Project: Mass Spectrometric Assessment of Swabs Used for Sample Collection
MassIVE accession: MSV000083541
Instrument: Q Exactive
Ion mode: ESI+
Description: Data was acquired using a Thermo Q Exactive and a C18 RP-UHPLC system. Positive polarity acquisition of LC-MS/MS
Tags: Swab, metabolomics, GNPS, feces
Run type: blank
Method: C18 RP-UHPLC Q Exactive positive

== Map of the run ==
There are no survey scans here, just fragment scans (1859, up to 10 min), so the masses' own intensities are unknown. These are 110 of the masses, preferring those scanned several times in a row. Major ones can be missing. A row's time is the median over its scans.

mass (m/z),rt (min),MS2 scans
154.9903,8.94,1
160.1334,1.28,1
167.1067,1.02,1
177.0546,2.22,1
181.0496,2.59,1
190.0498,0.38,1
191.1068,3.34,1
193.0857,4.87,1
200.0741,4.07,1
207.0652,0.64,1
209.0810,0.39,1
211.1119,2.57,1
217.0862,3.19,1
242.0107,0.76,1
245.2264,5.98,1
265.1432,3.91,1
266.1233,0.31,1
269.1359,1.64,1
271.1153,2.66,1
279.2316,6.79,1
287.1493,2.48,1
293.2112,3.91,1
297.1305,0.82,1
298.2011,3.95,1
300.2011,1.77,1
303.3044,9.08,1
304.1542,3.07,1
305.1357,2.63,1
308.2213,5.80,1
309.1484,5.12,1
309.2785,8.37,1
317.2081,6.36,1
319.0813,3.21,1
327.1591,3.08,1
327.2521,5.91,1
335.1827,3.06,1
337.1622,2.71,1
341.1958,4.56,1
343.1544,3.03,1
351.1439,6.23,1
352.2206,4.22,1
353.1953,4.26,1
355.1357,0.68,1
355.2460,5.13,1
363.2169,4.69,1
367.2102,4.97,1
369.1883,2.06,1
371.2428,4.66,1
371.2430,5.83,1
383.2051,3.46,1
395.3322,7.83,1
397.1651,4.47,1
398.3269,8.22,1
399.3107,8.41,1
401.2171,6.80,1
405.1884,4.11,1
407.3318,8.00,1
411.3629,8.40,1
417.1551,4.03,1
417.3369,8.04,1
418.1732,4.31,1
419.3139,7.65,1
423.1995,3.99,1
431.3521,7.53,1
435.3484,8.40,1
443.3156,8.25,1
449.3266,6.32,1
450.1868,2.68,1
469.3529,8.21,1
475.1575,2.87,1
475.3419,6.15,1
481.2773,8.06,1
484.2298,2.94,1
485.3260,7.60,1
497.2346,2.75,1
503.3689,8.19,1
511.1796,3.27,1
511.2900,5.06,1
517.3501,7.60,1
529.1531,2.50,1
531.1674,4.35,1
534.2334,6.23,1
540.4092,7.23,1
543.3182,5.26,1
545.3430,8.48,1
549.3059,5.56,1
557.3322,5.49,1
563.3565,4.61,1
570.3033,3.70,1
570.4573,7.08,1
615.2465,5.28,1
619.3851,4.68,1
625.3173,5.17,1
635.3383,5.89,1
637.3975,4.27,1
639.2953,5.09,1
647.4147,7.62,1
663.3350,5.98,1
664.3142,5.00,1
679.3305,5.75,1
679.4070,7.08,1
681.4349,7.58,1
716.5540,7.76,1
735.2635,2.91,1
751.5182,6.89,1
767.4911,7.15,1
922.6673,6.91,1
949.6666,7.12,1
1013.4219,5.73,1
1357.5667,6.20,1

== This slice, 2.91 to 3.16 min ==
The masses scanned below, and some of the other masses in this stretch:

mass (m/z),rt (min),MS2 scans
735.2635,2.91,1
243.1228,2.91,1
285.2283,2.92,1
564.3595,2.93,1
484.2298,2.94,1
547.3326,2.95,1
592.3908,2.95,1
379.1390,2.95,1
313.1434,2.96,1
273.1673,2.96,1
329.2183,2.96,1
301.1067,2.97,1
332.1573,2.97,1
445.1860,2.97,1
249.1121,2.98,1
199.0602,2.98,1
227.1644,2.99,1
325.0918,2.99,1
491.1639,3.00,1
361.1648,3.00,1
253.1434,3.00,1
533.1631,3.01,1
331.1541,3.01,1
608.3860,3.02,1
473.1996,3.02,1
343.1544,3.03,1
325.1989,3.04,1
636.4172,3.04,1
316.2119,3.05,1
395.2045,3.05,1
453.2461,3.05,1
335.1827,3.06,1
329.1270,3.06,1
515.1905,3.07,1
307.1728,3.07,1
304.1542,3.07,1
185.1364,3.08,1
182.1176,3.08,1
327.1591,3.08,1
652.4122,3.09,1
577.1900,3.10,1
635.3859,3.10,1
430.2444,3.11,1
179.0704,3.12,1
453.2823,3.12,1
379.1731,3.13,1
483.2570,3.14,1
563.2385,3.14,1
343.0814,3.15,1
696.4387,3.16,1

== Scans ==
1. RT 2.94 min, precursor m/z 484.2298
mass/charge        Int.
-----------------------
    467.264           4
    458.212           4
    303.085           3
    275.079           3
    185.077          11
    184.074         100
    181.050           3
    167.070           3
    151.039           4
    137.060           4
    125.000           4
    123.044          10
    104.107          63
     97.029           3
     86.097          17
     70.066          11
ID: Peaks explained: 184.074 C5H15NO4P+, 104.107 C5H14NO+. Likely formula C20H38NO10P ([M+H]+, ion C20H39NO10P+). Estimated probability 0.93.
Structure candidates for C20H38NO10P [M+H]+, most likely first:
CCCCCC(=O)OCC(COP(=O)([O-])OCC[N+](C)(C)C)OC(=O)CCCCC(=O)O (in silico) 0.04
CCCCCCC(=O)OCC(COP(=O)([O-])OCC[N+](C)(C)C)OC(=O)CCCC(=O)O (in silico) 0.04
CCCCCC(=O)OC(COC(=O)CCCCC(=O)O)COP(=O)([O-])OCC[N+](C)(C)C (in silico) 0.03
not listed 0.89

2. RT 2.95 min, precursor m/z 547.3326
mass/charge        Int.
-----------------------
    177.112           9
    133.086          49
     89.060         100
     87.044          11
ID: [M+H]+ of C24H50O13; probably dodecaethylene glycol, OCCOCCOCCOCCOCCOCCOCCOCCOCCOCCOCCOCCO or a near isomer. Estimated probability 0.82.
Structure candidates for C24H50O13 [M+H]+, most likely first:
dodecaethylene glycol, OCCOCCOCCOCCOCCOCCOCCOCCOCCOCCOCCOCCO 0.42
not listed 0.58

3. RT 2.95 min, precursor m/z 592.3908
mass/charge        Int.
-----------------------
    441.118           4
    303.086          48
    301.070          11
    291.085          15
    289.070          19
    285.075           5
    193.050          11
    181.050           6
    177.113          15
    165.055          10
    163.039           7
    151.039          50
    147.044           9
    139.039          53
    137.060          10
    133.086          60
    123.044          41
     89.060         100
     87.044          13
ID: Likely formula C26H54O13 ([M+NH4]+, ion C26H58NO13+). Estimated probability 0.83.

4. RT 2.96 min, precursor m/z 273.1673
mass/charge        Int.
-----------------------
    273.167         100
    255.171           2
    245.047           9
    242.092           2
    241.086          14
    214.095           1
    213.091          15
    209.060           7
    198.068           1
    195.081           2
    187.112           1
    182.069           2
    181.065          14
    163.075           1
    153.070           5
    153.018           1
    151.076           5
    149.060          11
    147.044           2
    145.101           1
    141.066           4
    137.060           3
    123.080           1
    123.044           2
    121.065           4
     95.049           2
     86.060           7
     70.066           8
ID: Low-mass fragments fit 145.101 C11H13+, 86.060 C4H8NO+, 70.066 C4H8N+.

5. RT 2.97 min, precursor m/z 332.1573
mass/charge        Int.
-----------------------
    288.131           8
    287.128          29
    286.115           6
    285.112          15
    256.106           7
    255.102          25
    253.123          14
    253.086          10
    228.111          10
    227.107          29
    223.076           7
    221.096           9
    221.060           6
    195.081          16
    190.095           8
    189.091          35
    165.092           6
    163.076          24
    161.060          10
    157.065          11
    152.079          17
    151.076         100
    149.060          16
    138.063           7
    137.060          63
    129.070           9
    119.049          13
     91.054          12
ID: Likely formula C19H22O5 ([M+H]+, ion C19H23O5+). What was isolated is the M+1 isotope of that ion. Estimated probability 0.78.

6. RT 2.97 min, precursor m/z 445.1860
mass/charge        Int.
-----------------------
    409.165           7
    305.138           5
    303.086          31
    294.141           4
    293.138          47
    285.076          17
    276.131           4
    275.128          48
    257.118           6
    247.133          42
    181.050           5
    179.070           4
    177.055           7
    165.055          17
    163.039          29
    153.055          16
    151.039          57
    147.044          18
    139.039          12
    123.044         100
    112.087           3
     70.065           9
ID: Likely formula C24H28O8 ([M+H]+, ion C24H29O8+). Estimated probability 0.72.

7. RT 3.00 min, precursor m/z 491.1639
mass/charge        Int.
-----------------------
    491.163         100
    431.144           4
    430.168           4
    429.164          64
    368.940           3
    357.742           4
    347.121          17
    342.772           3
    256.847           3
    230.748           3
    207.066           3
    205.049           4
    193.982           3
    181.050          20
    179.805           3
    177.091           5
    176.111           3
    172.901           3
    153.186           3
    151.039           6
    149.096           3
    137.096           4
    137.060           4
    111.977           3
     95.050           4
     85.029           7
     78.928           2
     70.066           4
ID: Ion formula probably C21H28N2NaO10+. Another ion of the same compound would help confirm this. Estimated probability 0.78.

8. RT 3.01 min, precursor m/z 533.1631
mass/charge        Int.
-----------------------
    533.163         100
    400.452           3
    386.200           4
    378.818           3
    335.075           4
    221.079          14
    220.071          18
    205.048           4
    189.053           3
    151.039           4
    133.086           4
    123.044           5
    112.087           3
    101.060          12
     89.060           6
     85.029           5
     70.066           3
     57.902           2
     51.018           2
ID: Low-mass fragments fit 123.044 C7H7O2+, 112.087 C5H10N3+, 101.060 C5H9O2+, 89.060 C4H9O2+, 85.029 C4H5O2+.

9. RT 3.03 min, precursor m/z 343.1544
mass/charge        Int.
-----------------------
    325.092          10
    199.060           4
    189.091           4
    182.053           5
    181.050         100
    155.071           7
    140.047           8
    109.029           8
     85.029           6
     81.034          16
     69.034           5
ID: Fragments: 181.050 C9H9O4+, 109.029 C6H5O2+, 81.034 C5H5O+. Ion formula probably C20H23O5+. Estimated probability 0.69.

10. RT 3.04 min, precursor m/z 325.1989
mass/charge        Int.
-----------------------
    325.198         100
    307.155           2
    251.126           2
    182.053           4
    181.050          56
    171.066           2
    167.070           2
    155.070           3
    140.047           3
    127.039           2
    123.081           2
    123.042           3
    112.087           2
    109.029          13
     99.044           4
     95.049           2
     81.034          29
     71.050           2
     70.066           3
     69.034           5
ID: Low-mass fragments fit 109.029 C6H5O2+, 99.044 C5H7O2+, 81.034 C5H5O+, 70.066 C4H8N+, 69.034 C4H5O+.

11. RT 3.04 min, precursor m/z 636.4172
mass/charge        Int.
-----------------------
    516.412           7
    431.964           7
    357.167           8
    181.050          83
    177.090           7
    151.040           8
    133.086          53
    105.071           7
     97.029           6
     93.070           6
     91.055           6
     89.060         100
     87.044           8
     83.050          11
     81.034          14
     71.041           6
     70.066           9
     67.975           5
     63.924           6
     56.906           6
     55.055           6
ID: Ion formula probably C28H62NO14+. Estimated probability 0.54.
Structure candidates for C28H58O14 [M+NH4]+, most likely first:
OCCOCCOCCOCCOCCOCCOCCCCOCCOCCOCCOCCOCCOCCO (in silico) 0.14
not listed 0.86

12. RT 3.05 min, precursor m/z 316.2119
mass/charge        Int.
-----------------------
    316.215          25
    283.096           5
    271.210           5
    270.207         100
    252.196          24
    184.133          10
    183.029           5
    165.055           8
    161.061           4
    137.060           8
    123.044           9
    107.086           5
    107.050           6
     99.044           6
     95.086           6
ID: Losses from the precursor: CH2O2 to 270.207, CH2O2 + H2O to 252.196. Peaks explained: 270.207 C15H28NO3+, 252.196 C15H26NO2+, 184.133 C10H18NO2+. Likely formula C16H29NO5 ([M+H]+, ion C16H30NO5+). Estimated probability 0.85.

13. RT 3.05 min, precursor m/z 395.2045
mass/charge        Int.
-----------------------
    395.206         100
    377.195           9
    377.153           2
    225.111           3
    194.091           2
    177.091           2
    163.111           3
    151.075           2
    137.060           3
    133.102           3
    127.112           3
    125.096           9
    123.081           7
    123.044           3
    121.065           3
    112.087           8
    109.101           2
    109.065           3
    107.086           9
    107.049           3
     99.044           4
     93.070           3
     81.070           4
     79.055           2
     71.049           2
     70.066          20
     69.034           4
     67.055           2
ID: Losses from the precursor: H2O to 377.195. Low-mass fragments fit 123.081 C8H11O+, 112.087 C5H10N3+, 107.086 C8H11+, 81.070 C6H9+, 70.066 C4H8N+. Tentative formulas, best first: C17H27N6O5+ 0.19.

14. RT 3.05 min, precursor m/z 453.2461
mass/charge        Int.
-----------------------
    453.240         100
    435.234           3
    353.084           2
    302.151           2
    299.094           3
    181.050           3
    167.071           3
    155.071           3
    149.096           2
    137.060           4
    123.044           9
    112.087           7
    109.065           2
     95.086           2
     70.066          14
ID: Low-mass fragments fit 155.071 C8H11O3+, 123.044 C7H7O2+, 109.065 C7H9O+, 95.086 C7H11+, 70.066 C4H8N+.

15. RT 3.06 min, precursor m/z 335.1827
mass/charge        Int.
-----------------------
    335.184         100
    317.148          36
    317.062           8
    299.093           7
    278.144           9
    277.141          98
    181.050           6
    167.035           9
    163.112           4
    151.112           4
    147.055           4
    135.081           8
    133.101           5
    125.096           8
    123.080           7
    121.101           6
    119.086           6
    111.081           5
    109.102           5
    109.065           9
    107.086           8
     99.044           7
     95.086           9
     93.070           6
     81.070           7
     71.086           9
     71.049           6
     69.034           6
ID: Tentatively Arteether, CCOC1OC2OC3(C)CCC4C(C)CCC(C1C)C24OO3 (C17H28O5, [M+Na]+). This scan alone may not settle the call. Estimated probability 0.54.
Structure candidates for C17H28O5 [M+Na]+, most likely first:
Arteether, CCOC1OC2OC3(C)CCC4C(C)CCC(C1C)C24OO3 0.54
not listed 0.46

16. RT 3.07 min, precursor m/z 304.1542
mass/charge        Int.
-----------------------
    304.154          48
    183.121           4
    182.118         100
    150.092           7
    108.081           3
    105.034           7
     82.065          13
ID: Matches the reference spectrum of Cocaine. Formula C17H21NO4, ion [M+H]+, structure COC(=O)C1C(OC(=O)c2ccccc2)CC2CCC1N2C. Regioisomers cannot be ruled out by MS2.

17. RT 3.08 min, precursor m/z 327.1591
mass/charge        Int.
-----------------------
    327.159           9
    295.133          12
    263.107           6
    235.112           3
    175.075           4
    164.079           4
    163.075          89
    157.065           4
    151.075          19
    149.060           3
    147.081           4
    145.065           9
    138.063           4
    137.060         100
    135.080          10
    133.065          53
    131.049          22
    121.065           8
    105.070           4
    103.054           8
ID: Ion formula C20H23O4+; adduct and structure open. Estimated probability 1.00.

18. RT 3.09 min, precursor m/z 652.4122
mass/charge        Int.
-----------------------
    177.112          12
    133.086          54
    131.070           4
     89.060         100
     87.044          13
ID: Assigned ions: 89.060 C4H9O2+, 87.044 C4H7O2+. [M+NH4]+ of C28H58O15. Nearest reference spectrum HO-PEG14-OH, OCCOCCOCCOCCOCCOCCOCCOCCOCCOCCOCCOCCOCCOCCO; the fit is partial, so an isomer is as likely.

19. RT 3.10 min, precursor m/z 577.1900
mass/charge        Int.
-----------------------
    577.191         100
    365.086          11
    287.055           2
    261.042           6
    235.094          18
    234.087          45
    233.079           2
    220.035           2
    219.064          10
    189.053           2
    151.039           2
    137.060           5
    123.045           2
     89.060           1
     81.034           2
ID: Assigned product ions: 287.055 C15H11O6+, 235.094 C11H16NaO4+, 219.064 C10H12NaO4+, 189.053 C9H10NaO3+, 137.060 C8H9O2+, 123.045 C7H7O2+. Likely formula C26H34O13 ([M+Na]+, ion C26H34NaO13+). Estimated probability 0.96. Class: Tannins.
Structure candidates for C26H34O13 [M+Na]+, most likely first:
COc1cc(C(=O)OCC2OC(Oc3c(OC)cc(CCCO)cc3OC)C(O)C(O)C2O)cc(OC)c1O (in silico) 0.20
not listed 0.80

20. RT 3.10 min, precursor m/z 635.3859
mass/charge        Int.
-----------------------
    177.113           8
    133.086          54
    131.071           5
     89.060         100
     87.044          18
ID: Comes out with scan 18, and together they fit one molecule, C28H58O15, as [M+NH4]+ there and [M+H]+ here. Assigned ions: 89.060 C4H9O2+, 87.044 C4H7O2+. [M+H]+ of C28H58O15; probably HO-PEG14-OH, OCCOCCOCCOCCOCCOCCOCCOCCOCCOCCOCCOCCOCCOCCO or a near isomer. Estimated probability 0.81.
Structure candidates for C28H58O15 [M+H]+, most likely first:
HO-PEG14-OH, OCCOCCOCCOCCOCCOCCOCCOCCOCCOCCOCCOCCOCCOCCO 0.42
not listed 0.58

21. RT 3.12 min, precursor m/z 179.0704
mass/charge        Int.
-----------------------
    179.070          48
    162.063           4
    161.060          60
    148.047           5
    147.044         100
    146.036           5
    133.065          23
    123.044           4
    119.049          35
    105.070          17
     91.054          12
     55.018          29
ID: Putatively Coniferyl aldehyde (C10H10O3, [M+H]+): COc1cc(C=CC=O)ccc1O

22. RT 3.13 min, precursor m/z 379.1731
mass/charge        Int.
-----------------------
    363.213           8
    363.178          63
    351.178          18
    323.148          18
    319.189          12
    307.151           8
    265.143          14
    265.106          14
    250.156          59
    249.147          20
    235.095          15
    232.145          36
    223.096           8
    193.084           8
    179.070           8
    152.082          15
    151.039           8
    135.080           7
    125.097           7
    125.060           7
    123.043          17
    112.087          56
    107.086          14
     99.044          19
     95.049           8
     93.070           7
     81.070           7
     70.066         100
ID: Losses from the precursor: CO to 351.178. Low-mass fragments fit 152.082 C7H10N3O+, 112.087 C5H10N3+, 107.086 C8H11+, 99.044 C5H7O2+, 70.066 C4H8N+. Tentative formulas, best first: C16H23N6O5+ 0.10.

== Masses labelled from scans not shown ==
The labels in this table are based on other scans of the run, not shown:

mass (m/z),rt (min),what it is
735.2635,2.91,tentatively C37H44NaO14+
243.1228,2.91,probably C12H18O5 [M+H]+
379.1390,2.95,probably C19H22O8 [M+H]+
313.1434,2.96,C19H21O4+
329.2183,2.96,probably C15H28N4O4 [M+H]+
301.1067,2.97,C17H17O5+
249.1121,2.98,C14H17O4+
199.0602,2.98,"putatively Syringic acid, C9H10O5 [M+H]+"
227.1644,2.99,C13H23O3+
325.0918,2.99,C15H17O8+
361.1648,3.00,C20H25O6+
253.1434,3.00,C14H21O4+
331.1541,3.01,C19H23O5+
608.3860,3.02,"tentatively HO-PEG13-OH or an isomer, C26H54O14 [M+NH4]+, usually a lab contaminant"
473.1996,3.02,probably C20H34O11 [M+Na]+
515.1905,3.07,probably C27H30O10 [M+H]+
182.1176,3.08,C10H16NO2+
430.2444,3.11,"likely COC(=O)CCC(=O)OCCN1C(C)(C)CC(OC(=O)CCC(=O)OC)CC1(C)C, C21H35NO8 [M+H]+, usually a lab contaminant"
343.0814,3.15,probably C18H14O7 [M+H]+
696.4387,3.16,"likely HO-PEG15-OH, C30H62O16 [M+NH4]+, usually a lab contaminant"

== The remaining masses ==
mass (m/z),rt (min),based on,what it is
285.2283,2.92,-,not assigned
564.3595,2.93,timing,"probably [M+NH4]+ of the molecule that gives 547.3326 (likely dodecaethylene glycol or an isomer), usually a lab contaminant"
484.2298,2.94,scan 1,probably C20H38NO10P [M+H]+
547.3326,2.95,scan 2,"likely dodecaethylene glycol or an isomer, C24H50O13 [M+H]+, usually a lab contaminant"
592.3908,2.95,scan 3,probably C26H54O13 [M+NH4]+
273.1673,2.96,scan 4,not assigned
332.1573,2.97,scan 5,perhaps an isotope peak of C19H23O5+
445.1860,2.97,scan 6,probably C24H28O8 [M+H]+
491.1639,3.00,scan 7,tentatively C21H28N2NaO10+
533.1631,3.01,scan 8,not assigned
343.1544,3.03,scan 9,tentatively C20H23O5+
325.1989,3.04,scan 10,not assigned
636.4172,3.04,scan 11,tentatively C28H62NO14+
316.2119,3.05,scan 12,probably C16H29NO5 [M+H]+
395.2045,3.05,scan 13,not assigned
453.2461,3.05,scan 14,not assigned
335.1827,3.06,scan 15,"tentatively Arteether, C17H28O5 [M+Na]+"
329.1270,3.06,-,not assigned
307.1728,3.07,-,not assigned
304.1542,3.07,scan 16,"putatively Cocaine, C17H21NO4 [M+H]+"
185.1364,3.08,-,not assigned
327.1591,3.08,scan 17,C20H23O4+
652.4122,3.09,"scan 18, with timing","probably [M+NH4]+ of the molecule that gives 635.3859 (likely HO-PEG14-OH or an isomer), usually a lab contaminant"
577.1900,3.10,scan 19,probably C26H34O13 [M+Na]+
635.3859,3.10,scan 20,"likely HO-PEG14-OH or an isomer, C28H58O15 [M+H]+, usually a lab contaminant"
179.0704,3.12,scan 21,"putatively Coniferyl aldehyde, C10H10O3 [M+H]+"
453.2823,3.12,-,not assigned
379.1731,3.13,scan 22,not assigned
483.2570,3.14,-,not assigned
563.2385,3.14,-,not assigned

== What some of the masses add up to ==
- At 2.95 min, 2 masses probably come from one molecule, likely dodecaethylene glycol or an isomer (C24H50O13), usually a lab contaminant: 547.3326 [M+H]+ and 564.3595 [M+NH4]+.
- At 3.10 min, 2 masses probably come from one molecule, likely HO-PEG14-OH or an isomer (C28H58O15), usually a lab contaminant: 635.3859 [M+H]+ and 652.4122 [M+NH4]+.